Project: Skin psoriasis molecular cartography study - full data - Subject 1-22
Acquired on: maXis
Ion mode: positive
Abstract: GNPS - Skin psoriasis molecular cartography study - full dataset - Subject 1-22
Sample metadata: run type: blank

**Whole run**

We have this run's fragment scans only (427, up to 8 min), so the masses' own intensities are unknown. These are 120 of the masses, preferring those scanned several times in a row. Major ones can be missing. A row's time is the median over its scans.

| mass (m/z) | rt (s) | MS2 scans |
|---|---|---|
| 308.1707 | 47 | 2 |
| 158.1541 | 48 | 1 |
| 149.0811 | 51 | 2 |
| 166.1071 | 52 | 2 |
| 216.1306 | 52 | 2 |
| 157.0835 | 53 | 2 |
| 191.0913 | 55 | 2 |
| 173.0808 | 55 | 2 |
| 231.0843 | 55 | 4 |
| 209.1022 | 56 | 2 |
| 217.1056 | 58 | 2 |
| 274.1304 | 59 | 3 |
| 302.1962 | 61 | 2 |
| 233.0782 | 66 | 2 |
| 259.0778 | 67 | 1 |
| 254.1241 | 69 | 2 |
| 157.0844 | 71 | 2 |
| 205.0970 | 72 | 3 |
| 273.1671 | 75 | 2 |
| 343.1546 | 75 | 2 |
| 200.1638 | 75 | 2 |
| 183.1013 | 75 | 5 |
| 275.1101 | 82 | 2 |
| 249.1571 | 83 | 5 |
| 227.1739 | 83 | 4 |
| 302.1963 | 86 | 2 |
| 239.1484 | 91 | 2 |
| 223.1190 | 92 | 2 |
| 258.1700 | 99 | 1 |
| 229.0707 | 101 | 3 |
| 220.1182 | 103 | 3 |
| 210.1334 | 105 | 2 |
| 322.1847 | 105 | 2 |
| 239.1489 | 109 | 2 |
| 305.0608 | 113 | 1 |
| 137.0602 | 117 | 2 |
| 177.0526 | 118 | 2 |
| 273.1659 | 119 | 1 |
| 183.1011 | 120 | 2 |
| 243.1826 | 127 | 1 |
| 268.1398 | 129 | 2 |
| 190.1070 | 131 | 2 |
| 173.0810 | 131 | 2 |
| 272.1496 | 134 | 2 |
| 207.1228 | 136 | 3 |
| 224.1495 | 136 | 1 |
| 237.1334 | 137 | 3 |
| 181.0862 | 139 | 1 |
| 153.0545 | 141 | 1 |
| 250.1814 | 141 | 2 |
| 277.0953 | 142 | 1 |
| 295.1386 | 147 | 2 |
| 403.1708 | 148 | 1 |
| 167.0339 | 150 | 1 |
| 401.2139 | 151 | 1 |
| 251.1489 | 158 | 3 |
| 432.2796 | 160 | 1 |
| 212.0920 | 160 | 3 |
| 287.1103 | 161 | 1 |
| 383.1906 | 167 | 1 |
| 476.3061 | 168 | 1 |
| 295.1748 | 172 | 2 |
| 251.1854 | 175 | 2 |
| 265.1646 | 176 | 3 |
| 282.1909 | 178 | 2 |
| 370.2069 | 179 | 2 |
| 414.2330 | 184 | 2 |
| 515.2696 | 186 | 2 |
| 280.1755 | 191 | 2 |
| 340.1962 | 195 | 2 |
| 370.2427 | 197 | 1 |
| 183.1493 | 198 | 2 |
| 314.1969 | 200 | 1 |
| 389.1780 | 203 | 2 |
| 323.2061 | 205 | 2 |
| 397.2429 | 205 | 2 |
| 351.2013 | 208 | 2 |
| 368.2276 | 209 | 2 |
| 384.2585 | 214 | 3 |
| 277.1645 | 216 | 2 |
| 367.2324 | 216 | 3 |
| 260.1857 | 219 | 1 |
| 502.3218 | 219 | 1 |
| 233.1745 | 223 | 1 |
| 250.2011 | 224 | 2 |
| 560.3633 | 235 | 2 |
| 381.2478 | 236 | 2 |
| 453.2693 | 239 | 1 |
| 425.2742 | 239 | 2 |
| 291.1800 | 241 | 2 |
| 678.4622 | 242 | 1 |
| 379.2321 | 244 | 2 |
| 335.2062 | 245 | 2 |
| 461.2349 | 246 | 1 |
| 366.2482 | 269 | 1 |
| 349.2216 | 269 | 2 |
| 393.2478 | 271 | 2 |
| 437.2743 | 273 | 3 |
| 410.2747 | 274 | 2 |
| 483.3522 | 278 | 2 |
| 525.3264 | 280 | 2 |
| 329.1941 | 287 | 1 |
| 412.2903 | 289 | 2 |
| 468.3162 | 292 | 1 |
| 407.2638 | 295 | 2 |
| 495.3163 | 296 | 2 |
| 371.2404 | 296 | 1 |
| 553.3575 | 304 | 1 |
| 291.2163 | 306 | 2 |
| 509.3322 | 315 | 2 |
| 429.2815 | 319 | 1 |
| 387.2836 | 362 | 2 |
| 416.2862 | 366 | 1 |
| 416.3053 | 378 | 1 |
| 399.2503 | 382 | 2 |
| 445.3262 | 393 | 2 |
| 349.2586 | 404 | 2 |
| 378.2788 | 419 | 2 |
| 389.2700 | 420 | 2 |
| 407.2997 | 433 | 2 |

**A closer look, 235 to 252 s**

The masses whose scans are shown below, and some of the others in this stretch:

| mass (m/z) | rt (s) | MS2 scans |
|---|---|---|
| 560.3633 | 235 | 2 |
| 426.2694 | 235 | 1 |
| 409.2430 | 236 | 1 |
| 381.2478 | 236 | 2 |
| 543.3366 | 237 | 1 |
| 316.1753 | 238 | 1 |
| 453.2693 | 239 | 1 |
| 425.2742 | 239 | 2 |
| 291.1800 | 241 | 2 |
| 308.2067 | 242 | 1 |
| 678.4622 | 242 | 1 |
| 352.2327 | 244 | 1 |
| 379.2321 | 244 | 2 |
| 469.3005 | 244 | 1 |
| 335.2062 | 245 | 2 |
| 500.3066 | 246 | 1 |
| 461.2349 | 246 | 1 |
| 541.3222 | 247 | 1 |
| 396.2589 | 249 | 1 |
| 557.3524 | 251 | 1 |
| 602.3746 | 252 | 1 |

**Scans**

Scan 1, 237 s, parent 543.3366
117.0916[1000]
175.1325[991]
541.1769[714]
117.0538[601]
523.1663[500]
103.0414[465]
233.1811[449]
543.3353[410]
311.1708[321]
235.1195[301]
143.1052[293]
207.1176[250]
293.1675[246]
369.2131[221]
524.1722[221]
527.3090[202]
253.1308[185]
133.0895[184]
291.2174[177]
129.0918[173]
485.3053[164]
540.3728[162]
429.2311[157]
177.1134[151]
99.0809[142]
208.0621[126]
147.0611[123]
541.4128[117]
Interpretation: Best ion formula, uncertain: C25H51O12+. This ion alone may not settle the call.

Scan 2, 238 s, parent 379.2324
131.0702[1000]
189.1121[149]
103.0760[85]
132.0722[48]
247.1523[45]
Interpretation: Best ion formula, uncertain: C18H35O8+. This ion alone may not settle the call. Estimated probability 0.64.
Peak assignments: m/z 247.1523 C12H23O5+; m/z 189.1121 C9H17O4+; m/z 131.0702 C6H11O3+; m/z 103.0760 C5H11O2+

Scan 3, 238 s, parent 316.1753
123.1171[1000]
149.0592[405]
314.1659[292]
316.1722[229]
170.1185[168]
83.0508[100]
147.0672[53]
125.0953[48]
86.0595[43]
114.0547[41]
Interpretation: Best ion formula, uncertain: C15H26NO6+. This spectrum alone may not be enough to confirm it. Estimated probability 0.56.
Peak assignments: m/z 316.1722 C15H26NO6+ precursor; m/z 170.1185 C9H16NO2+; m/z 149.0592 C9H9O2+; m/z 125.0953 C8H13O+; m/z 123.1171 C9H15+; m/z 114.0547 C5H8NO2+; m/z 86.0595 C4H8NO+

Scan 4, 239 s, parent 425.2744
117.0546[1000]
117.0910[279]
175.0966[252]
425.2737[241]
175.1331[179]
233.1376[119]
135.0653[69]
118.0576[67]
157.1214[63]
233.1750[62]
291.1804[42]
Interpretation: Ion C20H41O9+, likely [M+H]+ of C20H40O9; structure open. Estimated probability 0.95.
Peak assignments: m/z 425.2737 C20H41O9+ precursor; m/z 291.1804 C14H27O6+; m/z 233.1750 C12H25O4+; m/z 233.1376 C11H21O5+; m/z 175.1331 C9H19O3+; m/z 175.0966 C8H15O4+; m/z 157.1214 C9H17O2+; m/z 135.0653 C5H11O4+; m/z 117.0910 C6H13O2+; m/z 117.0546 C5H9O3+
Structure candidates for C20H40O9 [M+H]+, most likely first: CC(O)COC(C)COC(C)COC(C)COC(C)COC(C)COCC(=O)O (in silico): 0.14; CC(CO)OCC(C)OCC(C)OCC(C)OCC(C)OCC(C)OCC(=O)O (in silico): 0.03; none of these: 0.83

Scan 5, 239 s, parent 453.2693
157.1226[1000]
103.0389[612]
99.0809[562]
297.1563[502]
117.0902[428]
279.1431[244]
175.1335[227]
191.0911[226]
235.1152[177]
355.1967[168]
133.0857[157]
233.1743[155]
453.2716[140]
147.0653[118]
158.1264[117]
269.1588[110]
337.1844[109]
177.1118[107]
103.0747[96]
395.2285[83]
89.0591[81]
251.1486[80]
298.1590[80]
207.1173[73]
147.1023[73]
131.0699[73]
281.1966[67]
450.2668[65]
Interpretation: The ion is C21H41O10+. Estimated probability 0.97.
Peak assignments: m/z 453.2716 C21H41O10+ precursor; m/z 395.2285 C18H35O9+; m/z 355.1967 C15H31O9+; m/z 337.1844 C15H29O8+; m/z 297.1563 C12H25O8+; m/z 281.1966 C13H29O6+; m/z 279.1431 C12H23O7+; m/z 269.1588 C11H25O7+; m/z 251.1486 C11H23O6+; m/z 233.1743 C12H25O4+; m/z 207.1173 C16H15+; m/z 191.0911 C8H15O5+; m/z 177.1118 C8H17O4+; m/z 175.1335 C9H19O3+; m/z 157.1226 C9H17O2+; m/z 147.1023 C7H15O3+; m/z 147.0653 C6H11O4+; m/z 133.0857 C6H13O3+; m/z 131.0699 C6H11O3+; m/z 117.0902 C6H13O2+; m/z 103.0747 C5H11O2+; m/z 103.0389 C4H7O3+; m/z 99.0809 C6H11O+; m/z 89.0591 C4H9O2+

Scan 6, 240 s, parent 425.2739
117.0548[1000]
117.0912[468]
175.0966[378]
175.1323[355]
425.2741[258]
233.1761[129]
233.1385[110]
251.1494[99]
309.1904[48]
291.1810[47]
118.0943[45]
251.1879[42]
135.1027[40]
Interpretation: Ion C20H41O9+, likely [M+H]+ of C20H40O9; structure open. Estimated probability 0.96.
Peak assignments: m/z 425.2741 C20H41O9+ precursor; m/z 309.1904 C14H29O7+; m/z 291.1810 C14H27O6+; m/z 251.1494 C11H23O6+; m/z 233.1761 C12H25O4+; m/z 233.1385 C11H21O5+; m/z 175.1323 C9H19O3+; m/z 175.0966 C8H15O4+; m/z 135.1027 C6H15O3+; m/z 117.0912 C6H13O2+; m/z 117.0548 C5H9O3+
Structure candidates for C20H40O9 [M+H]+, most likely first: CC(O)COC(C)COC(C)COC(C)COC(C)COC(C)COCC(=O)O (in silico): 0.14; CC(CO)OCC(C)OCC(C)OCC(C)OCC(C)OCC(C)OCC(=O)O (in silico): 0.03; none of these: 0.83

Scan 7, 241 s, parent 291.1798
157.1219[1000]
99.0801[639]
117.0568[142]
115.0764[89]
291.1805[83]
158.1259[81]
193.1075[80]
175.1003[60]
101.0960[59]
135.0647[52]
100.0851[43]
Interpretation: The ion is C14H27O6+. Estimated probability 0.95.
Peak assignments: m/z 291.1805 C14H27O6+ precursor; m/z 193.1075 C8H17O5+; m/z 157.1219 C9H17O2+; m/z 135.0647 C5H11O4+; m/z 115.0764 C6H11O2+; m/z 101.0960 C6H13O+; m/z 99.0801 C6H11O+

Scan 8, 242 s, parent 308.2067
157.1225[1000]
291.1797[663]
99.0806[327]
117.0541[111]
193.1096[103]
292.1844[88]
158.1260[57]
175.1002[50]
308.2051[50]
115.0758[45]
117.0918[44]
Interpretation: The ion is C14H30NO6+. Estimated probability 0.99.
Peak assignments: m/z 308.2051 C14H30NO6+ precursor; m/z 291.1797 C14H27O6+; m/z 193.1096 C11H15NO2+•; m/z 157.1225 C9H17O2+; m/z 117.0918 C6H13O2+; m/z 117.0541 C5H9O3+; m/z 115.0758 C6H11O2+; m/z 99.0806 C6H11O+

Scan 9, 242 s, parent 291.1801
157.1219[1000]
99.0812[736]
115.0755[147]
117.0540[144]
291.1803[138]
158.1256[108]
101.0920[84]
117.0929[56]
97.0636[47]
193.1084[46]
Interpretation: The ion is C14H27O6+. Estimated probability 0.95.
Peak assignments: m/z 291.1803 C14H27O6+ precursor; m/z 193.1084 C8H17O5+; m/z 157.1219 C9H17O2+; m/z 117.0540 C5H9O3+; m/z 115.0755 C6H11O2+; m/z 99.0812 C6H11O+; m/z 97.0636 C6H9O+

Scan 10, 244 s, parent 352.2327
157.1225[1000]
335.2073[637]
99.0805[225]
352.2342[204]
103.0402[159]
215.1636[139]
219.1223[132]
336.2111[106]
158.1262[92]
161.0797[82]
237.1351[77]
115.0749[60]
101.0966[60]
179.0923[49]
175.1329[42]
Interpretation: Ion C16H34NO7+, likely [M+NH4]+ of C16H30O7; structure open. Estimated probability 0.98.
Peak assignments: m/z 352.2342 C16H34NO7+ precursor; m/z 335.2073 C16H31O7+; m/z 219.1223 C10H19O5+; m/z 215.1636 C12H23O3+; m/z 179.0923 C7H15O5+; m/z 175.1329 C9H19O3+; m/z 161.0797 C7H13O4+; m/z 157.1225 C9H17O2+; m/z 115.0749 C6H11O2+; m/z 101.0966 C6H13O+; m/z 99.0805 C6H11O+

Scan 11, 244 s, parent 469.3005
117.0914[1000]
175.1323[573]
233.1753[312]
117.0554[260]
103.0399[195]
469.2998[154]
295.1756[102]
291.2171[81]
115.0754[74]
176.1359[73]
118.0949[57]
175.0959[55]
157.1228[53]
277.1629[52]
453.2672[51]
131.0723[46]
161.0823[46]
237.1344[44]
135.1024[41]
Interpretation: Ion C22H45O10+, likely [M+H]+ of C22H44O10; structure open. Estimated probability 0.84.
Peak assignments: m/z 469.2998 C22H45O10+ precursor; m/z 453.2672 C21H41O10+; m/z 295.1756 C13H27O7+; m/z 291.2171 C15H31O5+; m/z 277.1629 C13H25O6+; m/z 237.1344 C10H21O6+; m/z 233.1753 C12H25O4+; m/z 175.1323 C9H19O3+; m/z 175.0959 C8H15O4+; m/z 157.1228 C9H17O2+; m/z 135.1024 C6H15O3+; m/z 117.0914 C6H13O2+; m/z 117.0554 C5H9O3+; m/z 115.0754 C6H11O2+; m/z 103.0399 C4H7O3+

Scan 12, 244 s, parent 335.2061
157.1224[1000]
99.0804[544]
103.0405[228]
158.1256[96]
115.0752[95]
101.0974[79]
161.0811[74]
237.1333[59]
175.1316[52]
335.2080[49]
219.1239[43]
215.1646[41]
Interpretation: Elutes with scan 10, and the two masses fit one molecule, C16H30O7, as [M+NH4]+ there and [M+H]+ here. The ion is then C16H31O7+.
Peak assignments: m/z 335.2080 C16H31O7+ precursor; m/z 237.1333 C10H21O6+; m/z 219.1239 C10H19O5+; m/z 215.1646 C12H23O3+; m/z 175.1316 C9H19O3+; m/z 161.0811 C7H13O4+; m/z 157.1224 C9H17O2+; m/z 115.0752 C6H11O2+; m/z 99.0804 C6H11O+

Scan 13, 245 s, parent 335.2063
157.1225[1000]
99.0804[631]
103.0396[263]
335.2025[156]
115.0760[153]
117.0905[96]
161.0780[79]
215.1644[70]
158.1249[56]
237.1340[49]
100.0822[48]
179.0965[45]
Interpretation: Comes out with scan 10, and together they fit one molecule, C16H30O7, as [M+NH4]+ there and [M+H]+ here. That would make the ion C16H31O7+.
Peak assignments: m/z 335.2025 C16H31O7+ precursor; m/z 237.1340 C10H21O6+; m/z 215.1644 C12H23O3+; m/z 157.1225 C9H17O2+; m/z 117.0905 C6H13O2+; m/z 115.0760 C6H11O2+; m/z 103.0396 C4H7O3+; m/z 99.0804 C6H11O+

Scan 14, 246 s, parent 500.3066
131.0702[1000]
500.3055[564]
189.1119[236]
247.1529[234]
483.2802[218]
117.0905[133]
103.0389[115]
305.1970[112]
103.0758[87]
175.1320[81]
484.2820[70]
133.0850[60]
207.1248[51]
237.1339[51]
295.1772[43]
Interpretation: Best ion formula, uncertain: C22H46NO11+. This spectrum alone may not be enough to confirm it. Estimated probability 0.53.
Peak assignments: m/z 500.3055 C22H46NO11+ precursor; m/z 483.2802 C22H43O11+; m/z 305.1970 C15H29O6+; m/z 295.1772 C13H27O7+; m/z 247.1529 C12H23O5+; m/z 237.1339 C10H21O6+; m/z 189.1119 C9H17O4+; m/z 175.1320 C9H19O3+; m/z 133.0850 C6H13O3+; m/z 131.0702 C6H11O3+; m/z 117.0905 C6H13O2+; m/z 103.0758 C5H11O2+; m/z 103.0389 C4H7O3+

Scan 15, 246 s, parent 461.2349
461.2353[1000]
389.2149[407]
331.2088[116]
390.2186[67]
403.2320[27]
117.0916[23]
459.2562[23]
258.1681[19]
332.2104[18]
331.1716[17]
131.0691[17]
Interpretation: Best ion formula, uncertain: C20H38NaO10+. Estimated probability 0.64.
Peak assignments: m/z 461.2353 C20H38NaO10+ precursor; m/z 331.1716 C14H28NaO7+; m/z 131.0691 C6H11O3+; m/z 117.0916 C6H13O2+
Structure candidates for C20H38O10 [M+Na]+, most likely first: C=CCOCCOCCOCCOCCOCCOCCOCCOCCC(=O)O: 0.47; none of these: 0.53

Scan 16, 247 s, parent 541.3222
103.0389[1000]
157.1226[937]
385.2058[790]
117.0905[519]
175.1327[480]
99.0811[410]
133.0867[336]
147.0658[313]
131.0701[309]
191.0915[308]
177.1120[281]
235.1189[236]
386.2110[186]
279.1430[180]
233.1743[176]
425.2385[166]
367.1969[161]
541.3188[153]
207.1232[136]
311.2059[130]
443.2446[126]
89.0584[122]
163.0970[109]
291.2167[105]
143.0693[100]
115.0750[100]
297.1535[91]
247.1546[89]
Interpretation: Ion C25H49O12+, likely [M+H]+ of C25H48O12; structure open. Estimated probability 0.94. Likely class: Carboxylic acids and derivatives.
Peak assignments: m/z 541.3188 C25H49O12+ precursor; m/z 425.2385 C19H37O10+; m/z 385.2058 C16H33O10+; m/z 367.1969 C16H31O9+; m/z 311.2059 C14H31O7+; m/z 297.1535 C12H25O8+; m/z 291.2167 C15H31O5+; m/z 279.1430 C12H23O7+; m/z 247.1546 C12H23O5+; m/z 235.1189 C10H19O6+; m/z 233.1743 C12H25O4+; m/z 207.1232 C9H19O5+; m/z 191.0915 C8H15O5+; m/z 177.1120 C8H17O4+; m/z 175.1327 C9H19O3+; m/z 163.0970 C7H15O4+; m/z 157.1226 C9H17O2+; m/z 147.0658 C6H11O4+; m/z 143.0693 C7H11O3+; m/z 133.0867 C6H13O3+; m/z 131.0701 C6H11O3+; m/z 117.0905 C6H13O2+; m/z 115.0750 C6H11O2+; m/z 103.0389 C4H7O3+; m/z 99.0811 C6H11O+; m/z 89.0584 C4H9O2+

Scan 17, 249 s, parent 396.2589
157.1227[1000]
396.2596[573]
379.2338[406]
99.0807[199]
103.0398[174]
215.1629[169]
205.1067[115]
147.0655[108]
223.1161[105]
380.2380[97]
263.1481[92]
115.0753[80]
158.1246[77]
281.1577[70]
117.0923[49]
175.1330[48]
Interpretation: Ion C18H38NO8+, likely [M+NH4]+ of C18H34O8; structure open. Estimated probability 0.98. Likely class: Carboxylic acids and derivatives.
Peak assignments: m/z 396.2596 C18H38NO8+ precursor; m/z 379.2338 C18H35O8+; m/z 281.1577 C12H25O7+; m/z 263.1481 C12H23O6+; m/z 223.1161 C9H19O6+; m/z 215.1629 C12H23O3+; m/z 205.1067 C9H17O5+; m/z 175.1330 C9H19O3+; m/z 157.1227 C9H17O2+; m/z 147.0655 C6H11O4+; m/z 115.0753 C6H11O2+; m/z 103.0398 C4H7O3+; m/z 99.0807 C6H11O+

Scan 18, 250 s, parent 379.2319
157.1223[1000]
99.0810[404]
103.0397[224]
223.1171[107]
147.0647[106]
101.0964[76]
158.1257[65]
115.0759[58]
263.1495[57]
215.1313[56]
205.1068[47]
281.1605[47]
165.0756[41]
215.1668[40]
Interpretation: Comes out with scan 17, and together they fit one molecule, C18H34O8, as [M+NH4]+ there and [M+H]+ here. So this ion is probably C18H35O8+.
Peak assignments: m/z 281.1605 C12H25O7+; m/z 263.1495 C12H23O6+; m/z 223.1171 C9H19O6+; m/z 205.1068 C9H17O5+; m/z 165.0756 C6H13O5+; m/z 157.1223 C9H17O2+; m/z 147.0647 C6H11O4+; m/z 115.0759 C6H11O2+; m/z 103.0397 C4H7O3+; m/z 101.0964 C6H13O+; m/z 99.0810 C6H11O+

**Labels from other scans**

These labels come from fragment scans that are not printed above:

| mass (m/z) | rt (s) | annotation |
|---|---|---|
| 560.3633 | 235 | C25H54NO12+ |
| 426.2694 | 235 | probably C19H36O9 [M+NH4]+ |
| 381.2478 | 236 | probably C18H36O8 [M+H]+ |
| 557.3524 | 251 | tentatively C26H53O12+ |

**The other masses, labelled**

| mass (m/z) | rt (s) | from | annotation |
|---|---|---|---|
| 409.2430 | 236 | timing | probably [M+H]+ of the molecule that gives 426.2694 (C19H36O9) |
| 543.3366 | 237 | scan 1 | tentatively C25H51O12+, in a PEG-type series, so probably a contaminant |
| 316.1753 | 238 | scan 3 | tentatively C15H26NO6+ |
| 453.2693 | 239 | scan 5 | C21H41O10+ |
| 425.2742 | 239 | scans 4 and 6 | probably C20H40O9 [M+H]+ |
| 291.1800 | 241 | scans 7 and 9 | C14H27O6+ |
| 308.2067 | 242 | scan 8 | C14H30NO6+ |
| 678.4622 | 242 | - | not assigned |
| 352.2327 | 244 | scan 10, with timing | probably [M+NH4]+ of the molecule that gives 335.2062 (C16H30O7) |
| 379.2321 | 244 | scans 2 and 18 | probably C18H34O8 [M+H]+ |
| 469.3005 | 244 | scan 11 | probably C22H44O10 [M+H]+ |
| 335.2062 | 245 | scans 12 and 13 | probably C16H30O7 [M+H]+ |
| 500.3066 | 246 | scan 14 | tentatively C22H46NO11+ |
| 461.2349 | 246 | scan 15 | tentatively C20H38NaO10+ |
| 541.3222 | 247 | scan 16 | probably C25H48O12 [M+H]+ |
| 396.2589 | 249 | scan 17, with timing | probably [M+NH4]+ of the molecule that gives 379.2321 (C18H34O8) |
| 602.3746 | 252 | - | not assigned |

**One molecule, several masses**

- At 235 s, 2 masses probably come from one molecule, C19H36O9: 426.2694 [M+NH4]+ and 409.2430 [M+H]+.
- At 244 s, 2 masses probably come from one molecule, C18H34O8: 379.2321 [M+H]+ and 396.2589 [M+NH4]+.
- At 245 s, 2 masses probably come from one molecule, C16H30O7: 335.2062 [M+H]+ and 352.2327 [M+NH4]+.